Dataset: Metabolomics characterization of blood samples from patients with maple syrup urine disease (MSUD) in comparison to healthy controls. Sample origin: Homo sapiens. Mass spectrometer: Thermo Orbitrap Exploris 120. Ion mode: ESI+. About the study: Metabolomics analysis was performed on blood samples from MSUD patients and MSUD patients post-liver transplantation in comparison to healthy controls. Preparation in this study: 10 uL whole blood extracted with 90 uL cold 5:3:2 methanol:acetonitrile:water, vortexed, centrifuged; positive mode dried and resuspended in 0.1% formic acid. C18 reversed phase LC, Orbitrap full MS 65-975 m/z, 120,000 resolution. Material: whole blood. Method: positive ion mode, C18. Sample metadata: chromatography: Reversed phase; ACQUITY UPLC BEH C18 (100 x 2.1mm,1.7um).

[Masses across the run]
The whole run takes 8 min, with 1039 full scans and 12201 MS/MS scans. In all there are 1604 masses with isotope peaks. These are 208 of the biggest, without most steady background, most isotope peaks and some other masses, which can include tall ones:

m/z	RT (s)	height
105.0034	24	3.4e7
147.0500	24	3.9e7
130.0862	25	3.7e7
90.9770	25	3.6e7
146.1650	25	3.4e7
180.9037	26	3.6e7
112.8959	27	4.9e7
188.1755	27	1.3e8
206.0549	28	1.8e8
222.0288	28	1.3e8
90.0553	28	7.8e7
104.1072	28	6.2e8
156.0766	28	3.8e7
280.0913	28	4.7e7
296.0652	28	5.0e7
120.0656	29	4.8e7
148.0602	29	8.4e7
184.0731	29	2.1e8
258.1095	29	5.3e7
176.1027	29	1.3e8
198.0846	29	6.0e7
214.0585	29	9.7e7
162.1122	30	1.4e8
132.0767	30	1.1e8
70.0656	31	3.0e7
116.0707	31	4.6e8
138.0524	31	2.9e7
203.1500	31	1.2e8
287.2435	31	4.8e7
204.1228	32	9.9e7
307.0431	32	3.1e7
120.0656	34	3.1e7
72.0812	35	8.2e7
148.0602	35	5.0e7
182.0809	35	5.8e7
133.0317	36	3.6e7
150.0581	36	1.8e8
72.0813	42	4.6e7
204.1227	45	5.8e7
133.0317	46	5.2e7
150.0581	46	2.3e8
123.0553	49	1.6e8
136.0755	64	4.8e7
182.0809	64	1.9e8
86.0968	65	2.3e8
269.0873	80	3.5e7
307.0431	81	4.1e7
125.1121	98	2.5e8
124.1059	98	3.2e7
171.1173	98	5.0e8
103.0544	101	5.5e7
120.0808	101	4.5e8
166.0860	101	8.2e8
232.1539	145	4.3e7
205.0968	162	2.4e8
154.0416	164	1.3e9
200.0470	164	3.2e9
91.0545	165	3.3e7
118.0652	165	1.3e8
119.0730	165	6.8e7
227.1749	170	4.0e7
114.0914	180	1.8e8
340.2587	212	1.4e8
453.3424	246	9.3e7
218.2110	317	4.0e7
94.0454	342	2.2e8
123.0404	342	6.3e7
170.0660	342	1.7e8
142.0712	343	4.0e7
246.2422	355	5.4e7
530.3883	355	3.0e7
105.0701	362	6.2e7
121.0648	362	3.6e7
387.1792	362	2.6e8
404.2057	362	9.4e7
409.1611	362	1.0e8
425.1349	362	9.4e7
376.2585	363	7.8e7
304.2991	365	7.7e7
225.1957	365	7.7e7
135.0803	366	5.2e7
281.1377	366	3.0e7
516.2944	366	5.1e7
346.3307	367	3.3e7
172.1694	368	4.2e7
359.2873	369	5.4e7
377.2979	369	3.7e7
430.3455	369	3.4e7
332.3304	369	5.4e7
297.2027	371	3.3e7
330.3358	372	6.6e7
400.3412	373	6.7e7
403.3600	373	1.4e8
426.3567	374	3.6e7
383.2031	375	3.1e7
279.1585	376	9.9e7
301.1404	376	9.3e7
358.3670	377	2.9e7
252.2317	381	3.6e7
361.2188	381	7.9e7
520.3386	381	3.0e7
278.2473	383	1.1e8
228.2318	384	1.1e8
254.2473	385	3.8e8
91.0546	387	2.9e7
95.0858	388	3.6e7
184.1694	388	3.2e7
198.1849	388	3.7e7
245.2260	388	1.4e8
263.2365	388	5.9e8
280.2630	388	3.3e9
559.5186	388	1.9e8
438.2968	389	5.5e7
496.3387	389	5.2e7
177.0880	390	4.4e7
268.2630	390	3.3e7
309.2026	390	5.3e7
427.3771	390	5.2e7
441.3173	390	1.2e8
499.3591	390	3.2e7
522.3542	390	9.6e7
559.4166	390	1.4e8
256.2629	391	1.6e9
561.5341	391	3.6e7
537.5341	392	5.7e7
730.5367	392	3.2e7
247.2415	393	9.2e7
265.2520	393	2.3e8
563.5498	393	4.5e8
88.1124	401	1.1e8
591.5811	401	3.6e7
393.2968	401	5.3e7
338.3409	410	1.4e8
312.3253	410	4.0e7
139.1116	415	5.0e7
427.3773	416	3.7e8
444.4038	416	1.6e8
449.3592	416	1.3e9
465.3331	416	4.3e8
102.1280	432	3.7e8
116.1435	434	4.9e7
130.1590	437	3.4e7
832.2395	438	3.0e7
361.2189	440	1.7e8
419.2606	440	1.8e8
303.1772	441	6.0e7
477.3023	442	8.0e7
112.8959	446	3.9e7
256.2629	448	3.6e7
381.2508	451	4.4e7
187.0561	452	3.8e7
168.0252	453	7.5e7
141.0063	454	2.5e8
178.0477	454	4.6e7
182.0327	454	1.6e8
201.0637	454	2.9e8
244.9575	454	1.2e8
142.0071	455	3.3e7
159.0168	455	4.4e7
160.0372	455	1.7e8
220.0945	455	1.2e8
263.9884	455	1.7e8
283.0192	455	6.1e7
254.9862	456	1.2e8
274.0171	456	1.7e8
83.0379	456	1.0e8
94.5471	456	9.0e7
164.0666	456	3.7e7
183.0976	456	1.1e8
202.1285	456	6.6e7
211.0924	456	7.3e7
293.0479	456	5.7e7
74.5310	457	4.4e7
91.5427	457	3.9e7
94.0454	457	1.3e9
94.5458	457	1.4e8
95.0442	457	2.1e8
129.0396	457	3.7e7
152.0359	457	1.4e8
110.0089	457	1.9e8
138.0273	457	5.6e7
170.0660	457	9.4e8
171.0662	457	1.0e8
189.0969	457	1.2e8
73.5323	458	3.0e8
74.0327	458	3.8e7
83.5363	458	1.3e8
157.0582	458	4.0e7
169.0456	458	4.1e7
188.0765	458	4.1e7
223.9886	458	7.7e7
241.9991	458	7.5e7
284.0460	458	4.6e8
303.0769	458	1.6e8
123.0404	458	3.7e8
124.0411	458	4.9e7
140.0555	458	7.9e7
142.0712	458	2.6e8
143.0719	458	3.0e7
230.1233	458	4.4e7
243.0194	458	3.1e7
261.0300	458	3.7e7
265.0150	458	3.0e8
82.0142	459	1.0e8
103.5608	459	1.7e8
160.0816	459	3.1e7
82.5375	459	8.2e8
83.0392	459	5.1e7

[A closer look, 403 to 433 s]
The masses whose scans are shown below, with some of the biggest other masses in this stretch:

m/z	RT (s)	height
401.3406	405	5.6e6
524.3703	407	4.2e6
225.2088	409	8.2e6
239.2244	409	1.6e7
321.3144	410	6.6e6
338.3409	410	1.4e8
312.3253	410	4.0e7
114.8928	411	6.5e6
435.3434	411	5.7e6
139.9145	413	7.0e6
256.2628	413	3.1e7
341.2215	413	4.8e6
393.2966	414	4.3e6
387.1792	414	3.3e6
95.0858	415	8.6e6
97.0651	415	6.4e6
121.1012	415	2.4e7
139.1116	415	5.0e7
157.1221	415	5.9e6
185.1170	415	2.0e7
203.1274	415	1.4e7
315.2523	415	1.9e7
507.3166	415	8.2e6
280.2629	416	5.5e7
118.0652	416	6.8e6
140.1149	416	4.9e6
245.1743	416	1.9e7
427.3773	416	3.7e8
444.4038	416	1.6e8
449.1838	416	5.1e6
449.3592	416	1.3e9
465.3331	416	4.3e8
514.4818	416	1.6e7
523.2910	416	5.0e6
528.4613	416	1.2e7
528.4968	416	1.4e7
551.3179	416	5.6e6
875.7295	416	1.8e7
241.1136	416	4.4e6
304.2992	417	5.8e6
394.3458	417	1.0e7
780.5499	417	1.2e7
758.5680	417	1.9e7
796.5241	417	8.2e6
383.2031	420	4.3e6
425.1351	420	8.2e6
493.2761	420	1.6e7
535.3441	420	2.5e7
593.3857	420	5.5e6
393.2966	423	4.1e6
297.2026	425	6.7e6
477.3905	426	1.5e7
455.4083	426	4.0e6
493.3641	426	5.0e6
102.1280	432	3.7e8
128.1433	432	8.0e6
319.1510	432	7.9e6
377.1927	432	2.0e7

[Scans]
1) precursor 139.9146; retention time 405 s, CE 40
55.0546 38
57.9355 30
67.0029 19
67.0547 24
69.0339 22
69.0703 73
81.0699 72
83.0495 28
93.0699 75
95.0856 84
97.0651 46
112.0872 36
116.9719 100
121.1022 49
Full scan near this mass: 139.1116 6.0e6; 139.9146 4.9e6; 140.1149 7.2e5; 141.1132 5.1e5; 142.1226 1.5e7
No formula scored well. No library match.

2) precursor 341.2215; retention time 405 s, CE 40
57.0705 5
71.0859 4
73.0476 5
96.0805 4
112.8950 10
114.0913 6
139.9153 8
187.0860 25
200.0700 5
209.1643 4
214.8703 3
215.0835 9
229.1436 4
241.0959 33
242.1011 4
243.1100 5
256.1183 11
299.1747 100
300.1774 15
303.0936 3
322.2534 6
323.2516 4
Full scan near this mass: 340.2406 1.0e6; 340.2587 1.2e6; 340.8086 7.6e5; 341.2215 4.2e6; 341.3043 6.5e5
Mass differences fit C3H6 to 299.1747. Fragments with one fitting formula: 114.0913 C6H12NO+, 57.0705 C4H9+. No formula scored well. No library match.

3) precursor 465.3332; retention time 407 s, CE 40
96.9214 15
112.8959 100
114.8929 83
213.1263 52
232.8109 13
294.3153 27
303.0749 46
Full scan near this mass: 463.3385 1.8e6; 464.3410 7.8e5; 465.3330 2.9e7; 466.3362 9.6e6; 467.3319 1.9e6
Ion formula C26H50KO4+; adduct and structure open. This ion alone may not settle the call.

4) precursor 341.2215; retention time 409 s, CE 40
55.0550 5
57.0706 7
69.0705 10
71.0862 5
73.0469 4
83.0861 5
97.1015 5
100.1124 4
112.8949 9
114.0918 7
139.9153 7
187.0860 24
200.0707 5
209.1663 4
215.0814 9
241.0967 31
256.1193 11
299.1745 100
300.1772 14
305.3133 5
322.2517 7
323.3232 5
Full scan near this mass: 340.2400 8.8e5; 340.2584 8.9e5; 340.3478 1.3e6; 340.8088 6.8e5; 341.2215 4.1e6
Mass differences fit C3H6 to 299.1745. Fragments with one fitting formula: 114.0918 C6H12NO+, 83.0861 C6H11+, 69.0705 C5H9+. Tentative formulas, best first: C21H29N2O2+, score 0.48. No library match.

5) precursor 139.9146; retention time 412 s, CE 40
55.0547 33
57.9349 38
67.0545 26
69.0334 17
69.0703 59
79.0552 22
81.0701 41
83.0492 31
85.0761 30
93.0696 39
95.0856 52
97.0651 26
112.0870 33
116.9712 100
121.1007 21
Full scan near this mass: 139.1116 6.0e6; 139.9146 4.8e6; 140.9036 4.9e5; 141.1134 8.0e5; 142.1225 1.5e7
No formula scored well. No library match.

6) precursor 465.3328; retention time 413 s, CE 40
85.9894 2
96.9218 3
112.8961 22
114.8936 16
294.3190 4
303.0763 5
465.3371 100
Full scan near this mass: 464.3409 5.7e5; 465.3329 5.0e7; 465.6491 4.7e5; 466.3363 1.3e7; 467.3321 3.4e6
Ion formula C26H50KO4+; adduct and structure open. This ion alone may not settle the call.

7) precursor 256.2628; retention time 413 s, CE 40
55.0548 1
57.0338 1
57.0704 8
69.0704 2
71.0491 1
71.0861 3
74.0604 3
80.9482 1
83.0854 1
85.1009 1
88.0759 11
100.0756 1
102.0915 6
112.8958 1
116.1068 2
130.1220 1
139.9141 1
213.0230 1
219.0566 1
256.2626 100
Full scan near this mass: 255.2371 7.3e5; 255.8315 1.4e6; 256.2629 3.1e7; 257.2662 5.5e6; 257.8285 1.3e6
Likely Palmitamide, CCCCCCCCCCCCCCCC(N)=O or a close isomer (C16H33NO, [M+H]+).
Fragment ions:
- 256.2626 precursor
- 130.1220 C7H16NO+ (loss of C9H18)
- 116.1068 C6H14NO+ (loss of C10H20)
- 102.0915 C5H12NO+ (loss of C11H22)
- 100.0756 C5H10NO+ (loss of C11H24)
- 88.0759 C4H10NO+ (loss of C12H24)
- 85.1009 C6H13+ (loss of C10H21NO)
- 83.0854 C6H11+ (loss of C10H23NO)
- 74.0604 C3H8NO+ (loss of C13H26)
- 71.0861 C5H11+ (loss of C11H23NO)
- 71.0491 C4H7O+ (loss of C12H27N)
- 69.0704 C5H9+ (loss of C11H25NO)
- 57.0704 C4H9+ (loss of C12H25NO)
- 57.0338 C3H5O+ (loss of C13H29N)
- 55.0548 C4H7+

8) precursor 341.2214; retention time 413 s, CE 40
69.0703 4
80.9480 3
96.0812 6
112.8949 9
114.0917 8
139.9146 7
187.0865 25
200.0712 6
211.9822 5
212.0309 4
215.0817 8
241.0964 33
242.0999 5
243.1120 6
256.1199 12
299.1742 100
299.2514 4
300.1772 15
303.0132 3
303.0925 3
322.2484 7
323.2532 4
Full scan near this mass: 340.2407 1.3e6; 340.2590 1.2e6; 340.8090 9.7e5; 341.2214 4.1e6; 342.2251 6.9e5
Mass differences fit C3H6 to 299.1742. Fragments with one fitting formula: 114.0917 C6H12NO+, 96.0812 C6H10N+. No formula scored well. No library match.

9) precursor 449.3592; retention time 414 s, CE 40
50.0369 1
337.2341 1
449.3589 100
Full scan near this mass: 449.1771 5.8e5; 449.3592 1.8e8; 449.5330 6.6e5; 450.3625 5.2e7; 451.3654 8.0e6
Comes out with scan 3, and the two masses fit one molecule, C26H50O4, as [M+K]+ there and [M+Na]+ here. So this ion is probably C26H50NaO4+.
Structure candidates for C26H50O4 [M+Na]+, most likely first:
- 0.16 bis (2ethylhexyl) sebacate, CCCCC(CC)COC(=O)CCCCCCCCC(=O)OCC(CC)CCCC
- 0.12 Dioctyl sebacate, CCCCCCCCOC(=O)CCCCCCCCC(=O)OCCCCCCCC
- 0.07 bis(6-methylheptyl) decanedioate, CC(C)CCCCCOC(=O)CCCCCCCCC(=O)OCCCCCC(C)C
- 0.65 none of these
Fragment ions:
- 449.3589 precursor
- 337.2341 C18H34NaO4+ (loss of C8H16)

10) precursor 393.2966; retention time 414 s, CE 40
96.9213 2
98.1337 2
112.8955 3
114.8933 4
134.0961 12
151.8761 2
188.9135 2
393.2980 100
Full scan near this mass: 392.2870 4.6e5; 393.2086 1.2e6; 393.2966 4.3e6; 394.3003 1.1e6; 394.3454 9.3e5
Ion formula C22H42NaO4+; adduct and structure open. A better scan would help confirm this.

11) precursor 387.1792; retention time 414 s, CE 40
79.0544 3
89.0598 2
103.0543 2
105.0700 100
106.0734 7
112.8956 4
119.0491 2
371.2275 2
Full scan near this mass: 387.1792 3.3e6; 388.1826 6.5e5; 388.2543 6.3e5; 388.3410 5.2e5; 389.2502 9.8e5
Tentatively Cc1ccc(C2OC3COC(c4ccc(C)cc4)OC3C(C(O)CO)O2)cc1 (C22H26O6, [M+H]+).
Structure candidates for C22H26O6 [M+H]+, most likely first:
- 0.58 Cc1ccc(C2OC3COC(c4ccc(C)cc4)OC3C(C(O)CO)O2)cc1
- 0.42 none of these
Fragment ions:
- 105.0700 C8H9+

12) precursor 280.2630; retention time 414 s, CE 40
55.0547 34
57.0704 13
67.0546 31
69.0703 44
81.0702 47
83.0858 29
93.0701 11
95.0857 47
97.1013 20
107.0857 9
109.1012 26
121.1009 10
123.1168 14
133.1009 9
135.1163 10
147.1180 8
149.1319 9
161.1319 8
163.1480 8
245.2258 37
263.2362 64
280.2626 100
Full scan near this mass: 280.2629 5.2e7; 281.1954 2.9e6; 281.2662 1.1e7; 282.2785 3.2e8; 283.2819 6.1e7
Tentatively the lipid FA 18:2 amide (C18H33NO, [M+H]+).
Fragment ions:
- 280.2626 precursor
- 263.2362 C18H31O+ (loss of NH3)
- 245.2258 C18H29+ (loss of H2O + NH3)
- 163.1480 C12H19+ (loss of C6H15NO)
- 149.1319 C11H17+ (loss of C7H17NO)
- 135.1163 C10H15+ (loss of C8H19NO)
- 133.1009 C10H13+
- 123.1168 C9H15+ (loss of C9H19NO)
- 121.1009 C9H13+ (loss of C9H21NO)
- 109.1012 C8H13+ (loss of C10H21NO)
- 107.0857 C8H11+ (loss of C10H23NO)
- 97.1013 C7H13+ (loss of C11H21NO)
- 95.0857 C7H11+ (loss of C11H23NO)
- 93.0701 C7H9+ (loss of C11H25NO)
- 83.0858 C6H11+ (loss of C12H23NO)
- 81.0702 C6H9+ (loss of C12H25NO)
- 69.0703 C5H9+
- 67.0546 C5H7+
- 57.0704 C4H9+
- 55.0547 C4H7+

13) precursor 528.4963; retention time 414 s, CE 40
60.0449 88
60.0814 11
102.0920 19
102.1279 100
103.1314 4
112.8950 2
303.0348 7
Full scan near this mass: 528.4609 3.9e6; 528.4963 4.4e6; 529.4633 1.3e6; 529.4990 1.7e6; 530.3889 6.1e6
Fragments with one fitting formula: 102.1279 C6H16N+, 60.0449 C2H6NO+. Tentative formulas, best first: C32H66NO4+, score 0.51. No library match.

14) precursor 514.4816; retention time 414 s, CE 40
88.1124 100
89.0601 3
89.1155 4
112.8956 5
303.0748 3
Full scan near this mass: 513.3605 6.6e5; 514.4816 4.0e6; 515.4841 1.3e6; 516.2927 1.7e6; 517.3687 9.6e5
Ion formula probably C31H64NO4+. A better scan would help confirm this.
Fragment ions:
- 88.1124 C5H14N+

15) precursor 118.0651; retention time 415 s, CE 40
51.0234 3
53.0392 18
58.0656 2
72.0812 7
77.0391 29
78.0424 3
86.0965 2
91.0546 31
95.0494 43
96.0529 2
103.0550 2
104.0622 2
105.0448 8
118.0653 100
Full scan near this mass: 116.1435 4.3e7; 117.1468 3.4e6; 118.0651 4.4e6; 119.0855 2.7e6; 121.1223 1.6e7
Ion formula probably C8H8N+. May be an in-source fragment.
Fragment ions:
- 118.0653 precursor
- 91.0546 C7H7+ (loss of HCN)
- 77.0391 C6H5+ (loss of C2H3N)
- 53.0392 C4H5+ (loss of C4H3N)
- 51.0234 C4H3+ (loss of C4H5N)

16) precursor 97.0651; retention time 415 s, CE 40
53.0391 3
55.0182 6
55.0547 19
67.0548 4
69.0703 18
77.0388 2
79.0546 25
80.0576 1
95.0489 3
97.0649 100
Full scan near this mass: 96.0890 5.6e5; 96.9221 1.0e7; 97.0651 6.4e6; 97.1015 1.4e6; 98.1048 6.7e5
Ion C6H9O+, likely [M+H]+ of C6H8O; structure open. The spectrum may be mixed.
Structure candidates for C6H8O [M+H]+, most likely first:
- 0.25 2-cyclohexen-1-one, O=C1C=CCCC1
- 0.11 3-methyl-2-cyclopenten-1-one, CC1=CC(=O)CC1
- 0.06 CC1=CCCC1=O
- 0.58 none of these
Fragment ions:
- 97.0649 precursor
- 79.0546 C6H7+ (loss of H2O)
- 69.0703 C5H9+ (loss of CO)
- 67.0548 C5H7+ (loss of CH2O)
- 55.0547 C4H7+ (loss of C2H2O)
- 55.0182 C3H3O+ (loss of C3H6)
- 53.0391 C4H5+ (loss of C2H4O)

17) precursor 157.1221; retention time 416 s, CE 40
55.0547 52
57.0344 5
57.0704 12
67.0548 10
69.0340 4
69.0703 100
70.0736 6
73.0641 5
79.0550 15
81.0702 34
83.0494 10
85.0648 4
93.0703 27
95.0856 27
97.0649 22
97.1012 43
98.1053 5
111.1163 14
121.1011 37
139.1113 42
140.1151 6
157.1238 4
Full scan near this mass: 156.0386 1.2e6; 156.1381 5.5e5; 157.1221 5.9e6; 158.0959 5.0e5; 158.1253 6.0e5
Tentatively Delta-nonalactone, CCCCC1CCCC(=O)O1 or a related isomer (C9H16O2, [M+H]+).
Structure candidates for C9H16O2 [M+H]+, most likely first:
- 0.28 Delta-nonalactone, CCCCC1CCCC(=O)O1
- 0.14 -Nonanolactone, CCCCCC1CCC(=O)O1
- 0.05 3-Methyl-4-octanolide, CCCCC1OC(=O)CC1C
- 0.03 4-Hydroxynonenal, CCCCCC(O)C=CC=O
- 0.50 none of these
Fragment ions:
- 157.1238 precursor
- 139.1113 C9H15O+ (loss of H2O)
- 121.1011 C9H13+ (loss of 2 H2O)
- 111.1163 C8H15+ (loss of CH2O2)
- 97.1012 C7H13+ (loss of C2H4O2)
- 97.0649 C6H9O+ (loss of C3H8O)
- 95.0856 C7H11+ (loss of C2H6O2)
- 93.0703 C7H9+
- 85.0648 C5H9O+ (loss of C4H8O)
- 83.0494 C5H7O+ (loss of C4H10O)
- 81.0702 C6H9+ (loss of C3H8O2)
- 79.0550 C6H7+
- 73.0641 C4H9O+ (loss of C5H8O)
- 69.0703 C5H9+ (loss of C4H8O2)
- 67.0548 C5H7+ (loss of C4H10O2)
- 57.0704 C4H9+ (loss of C5H8O2)
- 57.0344 C3H5O+ (loss of C6H12O)
- 55.0547 C4H7+ (loss of C5H10O2)

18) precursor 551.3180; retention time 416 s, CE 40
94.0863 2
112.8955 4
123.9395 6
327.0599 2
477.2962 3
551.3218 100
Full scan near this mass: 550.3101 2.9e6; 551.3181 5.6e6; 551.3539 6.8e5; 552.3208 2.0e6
Ion formula C25H52KO10+; adduct and structure open. This ion alone may not settle the call.

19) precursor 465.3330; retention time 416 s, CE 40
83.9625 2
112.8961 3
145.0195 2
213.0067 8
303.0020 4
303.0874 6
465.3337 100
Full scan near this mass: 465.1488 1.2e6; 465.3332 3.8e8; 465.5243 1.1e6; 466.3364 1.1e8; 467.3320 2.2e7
Elutes with scan 9, and the two masses fit one molecule, C26H50O4, as [M+Na]+ there and [M+K]+ here. That would make the ion C26H50KO4+.

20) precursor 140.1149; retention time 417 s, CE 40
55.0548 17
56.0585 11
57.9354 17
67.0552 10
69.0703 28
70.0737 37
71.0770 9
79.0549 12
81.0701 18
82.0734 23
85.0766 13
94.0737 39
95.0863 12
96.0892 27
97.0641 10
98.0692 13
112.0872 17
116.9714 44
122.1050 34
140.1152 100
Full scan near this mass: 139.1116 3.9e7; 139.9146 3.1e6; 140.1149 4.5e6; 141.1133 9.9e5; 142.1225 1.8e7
Ion formula C9H15O+; adduct and structure open. The selected precursor is its M+1 isotope peak.

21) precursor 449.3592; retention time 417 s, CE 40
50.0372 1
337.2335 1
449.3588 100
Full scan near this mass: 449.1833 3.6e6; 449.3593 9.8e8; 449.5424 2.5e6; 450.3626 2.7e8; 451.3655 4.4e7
Elutes with scan 3, and the two masses fit one molecule, C26H50O4, as [M+K]+ there and [M+Na]+ here. So this ion is probably C26H50NaO4+.

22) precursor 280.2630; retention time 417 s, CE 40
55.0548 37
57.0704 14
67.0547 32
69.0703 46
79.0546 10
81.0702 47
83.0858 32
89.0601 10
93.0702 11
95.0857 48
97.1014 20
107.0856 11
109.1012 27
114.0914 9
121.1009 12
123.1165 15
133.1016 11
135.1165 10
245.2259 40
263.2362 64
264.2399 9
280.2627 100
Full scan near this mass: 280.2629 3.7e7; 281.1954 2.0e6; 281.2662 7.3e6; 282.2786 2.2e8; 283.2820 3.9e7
Tentatively the lipid FA 18:2 amide (C18H33NO, [M+H]+).
Fragment ions:
- 280.2627 precursor
- 263.2362 C18H31O+ (loss of NH3)
- 245.2259 C18H29+ (loss of H2O + NH3)
- 135.1165 C10H15+ (loss of C8H19NO)
- 133.1016 C10H13+
- 123.1165 C9H15+ (loss of C9H19NO)
- 121.1009 C9H13+ (loss of C9H21NO)
- 114.0914 C6H12NO+ (loss of C12H22)
- 109.1012 C8H13+ (loss of C10H21NO)
- 107.0856 C8H11+ (loss of C10H23NO)
- 97.1014 C7H13+ (loss of C11H21NO)
- 95.0857 C7H11+ (loss of C11H23NO)
- 93.0702 C7H9+ (loss of C11H25NO)
- 83.0858 C6H11+ (loss of C12H23NO)
- 81.0702 C6H9+ (loss of C12H25NO)
- 79.0546 C6H7+
- 69.0703 C5H9+
- 67.0547 C5H7+
- 57.0704 C4H9+
- 55.0548 C4H7+

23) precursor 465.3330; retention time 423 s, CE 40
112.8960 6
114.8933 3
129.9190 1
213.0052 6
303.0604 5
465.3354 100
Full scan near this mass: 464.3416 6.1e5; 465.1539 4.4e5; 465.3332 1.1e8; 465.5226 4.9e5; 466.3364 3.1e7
Elutes with scan 9, and the two masses fit one molecule, C26H50O4, as [M+Na]+ there and [M+K]+ here. That would make the ion C26H50KO4+.

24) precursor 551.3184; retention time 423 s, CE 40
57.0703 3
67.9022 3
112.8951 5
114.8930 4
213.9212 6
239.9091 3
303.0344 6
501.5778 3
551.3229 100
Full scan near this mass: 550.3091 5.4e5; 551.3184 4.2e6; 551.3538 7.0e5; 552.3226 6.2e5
Ion formula C25H52KO10+; adduct and structure open. This ion alone may not settle the call.

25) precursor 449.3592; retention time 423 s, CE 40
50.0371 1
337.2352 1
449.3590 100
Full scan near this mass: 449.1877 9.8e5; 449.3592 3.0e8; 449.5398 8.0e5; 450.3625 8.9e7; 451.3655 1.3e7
This mass peaks at the same time as that of scan 3, and together they fit one molecule, C26H50O4, as [M+K]+ there and [M+Na]+ here. So this ion is probably C26H50NaO4+.
Structure candidates for C26H50O4 [M+Na]+, most likely first:
- 0.16 bis (2ethylhexyl) sebacate, CCCCC(CC)COC(=O)CCCCCCCCC(=O)OCC(CC)CCCC
- 0.12 Dioctyl sebacate, CCCCCCCCOC(=O)CCCCCCCCC(=O)OCCCCCCCC
- 0.07 bis(6-methylheptyl) decanedioate, CC(C)CCCCCOC(=O)CCCCCCCCC(=O)OCCCCCC(C)C
- 0.65 none of these
Fragment ions:
- 449.3590 precursor
- 337.2352 C18H34NaO4+ (loss of C8H16)

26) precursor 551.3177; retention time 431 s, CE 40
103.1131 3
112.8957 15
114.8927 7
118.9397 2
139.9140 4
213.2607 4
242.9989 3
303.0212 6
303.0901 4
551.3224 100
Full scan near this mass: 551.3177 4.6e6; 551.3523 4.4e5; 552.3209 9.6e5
Ion formula C25H52KO10+; adduct and structure open. This ion alone may not settle the call.

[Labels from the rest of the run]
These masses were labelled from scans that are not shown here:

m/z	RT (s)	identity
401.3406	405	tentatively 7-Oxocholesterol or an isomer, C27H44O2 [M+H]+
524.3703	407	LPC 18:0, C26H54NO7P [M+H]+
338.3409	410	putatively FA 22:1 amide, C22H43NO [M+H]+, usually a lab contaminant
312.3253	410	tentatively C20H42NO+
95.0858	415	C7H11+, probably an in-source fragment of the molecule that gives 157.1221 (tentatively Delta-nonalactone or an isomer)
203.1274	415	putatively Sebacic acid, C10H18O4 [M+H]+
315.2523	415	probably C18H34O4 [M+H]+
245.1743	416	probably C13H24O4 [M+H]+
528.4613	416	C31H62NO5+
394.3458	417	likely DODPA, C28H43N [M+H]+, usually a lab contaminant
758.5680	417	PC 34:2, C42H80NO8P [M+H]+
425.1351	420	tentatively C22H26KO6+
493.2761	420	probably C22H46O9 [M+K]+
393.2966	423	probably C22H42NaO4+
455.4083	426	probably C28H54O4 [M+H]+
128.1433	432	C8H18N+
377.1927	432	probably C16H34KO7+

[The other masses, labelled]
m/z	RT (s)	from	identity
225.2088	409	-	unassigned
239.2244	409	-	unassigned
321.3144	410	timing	probably [M+H-NH3]+ of the molecule that gives 338.3409 (putatively FA 22:1 amide), usually a lab contaminant
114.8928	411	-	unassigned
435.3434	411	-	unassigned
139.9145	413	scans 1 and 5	unassigned
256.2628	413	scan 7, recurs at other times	likely Palmitamide or an isomer, C16H33NO [M+H]+, usually a lab contaminant (perhaps background, or a peak's tail)
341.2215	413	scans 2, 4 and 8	unassigned
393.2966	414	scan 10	probably C22H42NaO4+
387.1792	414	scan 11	tentatively Cc1ccc(C2OC3COC(c4ccc(C)cc4)OC3C(C(O)CO)O2)cc1, C22H26O6 [M+H]+
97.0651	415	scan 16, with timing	C6H9O+, probably an in-source fragment of the molecule that gives 157.1221 (tentatively Delta-nonalactone or an isomer)
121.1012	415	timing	probably [M+H-2H2O]+ of the molecule that gives 157.1221 (tentatively Delta-nonalactone or an isomer)
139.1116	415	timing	probably [M+H-H2O]+ of the molecule that gives 157.1221 (tentatively Delta-nonalactone or an isomer)
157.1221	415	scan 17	tentatively Delta-nonalactone or an isomer, C9H16O2 [M+H]+
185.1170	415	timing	probably [M+H-H2O]+ of the molecule that gives 203.1274 (putatively Sebacic acid)
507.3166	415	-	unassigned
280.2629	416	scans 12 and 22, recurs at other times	tentatively FA 18:2 amide, C18H33NO [M+H]+ (perhaps background, or a peak's tail)
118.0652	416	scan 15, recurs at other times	tentatively C8H8N+ (perhaps background, or a peak's tail)
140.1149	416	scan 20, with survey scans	probably an isotope peak of 139.1116
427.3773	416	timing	probably [M+H]+ of the molecule that gives 449.3592 (C26H50O4)
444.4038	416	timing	probably [M+NH4]+ of the molecule that gives 449.3592 (C26H50O4)
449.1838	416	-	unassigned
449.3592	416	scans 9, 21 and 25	probably C26H50O4 [M+Na]+
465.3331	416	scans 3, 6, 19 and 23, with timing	probably [M+K]+ of the molecule that gives 449.3592 (C26H50O4)
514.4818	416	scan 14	tentatively C31H64NO4+
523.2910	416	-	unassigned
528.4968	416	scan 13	unassigned
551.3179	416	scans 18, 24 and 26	probably C25H52KO10+
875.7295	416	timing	probably [2M+Na]+ of the molecule that gives 449.3592 (C26H50O4)
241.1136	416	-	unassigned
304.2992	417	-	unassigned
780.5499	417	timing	probably [M+Na]+ of the molecule that gives 758.5680 (PC 34:2)
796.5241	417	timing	probably [M+K]+ of the molecule that gives 758.5680 (PC 34:2)
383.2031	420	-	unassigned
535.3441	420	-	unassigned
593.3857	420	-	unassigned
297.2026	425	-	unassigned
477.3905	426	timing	probably [M+Na]+ of the molecule that gives 455.4083 (C28H54O4)
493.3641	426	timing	probably [M+K]+ of the molecule that gives 455.4083 (C28H54O4)
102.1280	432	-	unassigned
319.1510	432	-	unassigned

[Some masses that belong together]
- At 410 s, 2 masses probably come from one molecule, putatively FA 22:1 amide (C22H43NO), usually a lab contaminant: 338.3409 [M+H]+ and 321.3144 [M+H-NH3]+.
- At 415 s, 2 masses probably come from one molecule, putatively Sebacic acid (C10H18O4): 203.1274 [M+H]+ and 185.1170 [M+H-H2O]+.
- At 415 s, 5 masses probably come from one molecule, tentatively Delta-nonalactone or an isomer (C9H16O2): 157.1221 [M+H]+, 139.1116 [M+H-H2O]+, 121.1012 [M+H-2H2O]+, 95.0858 fragment and 97.0651 fragment.
- At 416 s, 5 masses probably come from one molecule, C26H50O4: 449.3592 [M+Na]+, 427.3773 [M+H]+, 444.4038 [M+NH4]+, 465.3331 [M+K]+ and 875.7295 [2M+Na]+.
- At 417 s, 3 masses probably come from one molecule, PC 34:2 (C42H80NO8P): 758.5680 [M+H]+, 780.5499 [M+Na]+ and 796.5241 [M+K]+.
- At 426 s, 3 masses probably come from one molecule, C28H54O4: 455.4083 [M+H]+, 477.3905 [M+Na]+ and 493.3641 [M+K]+.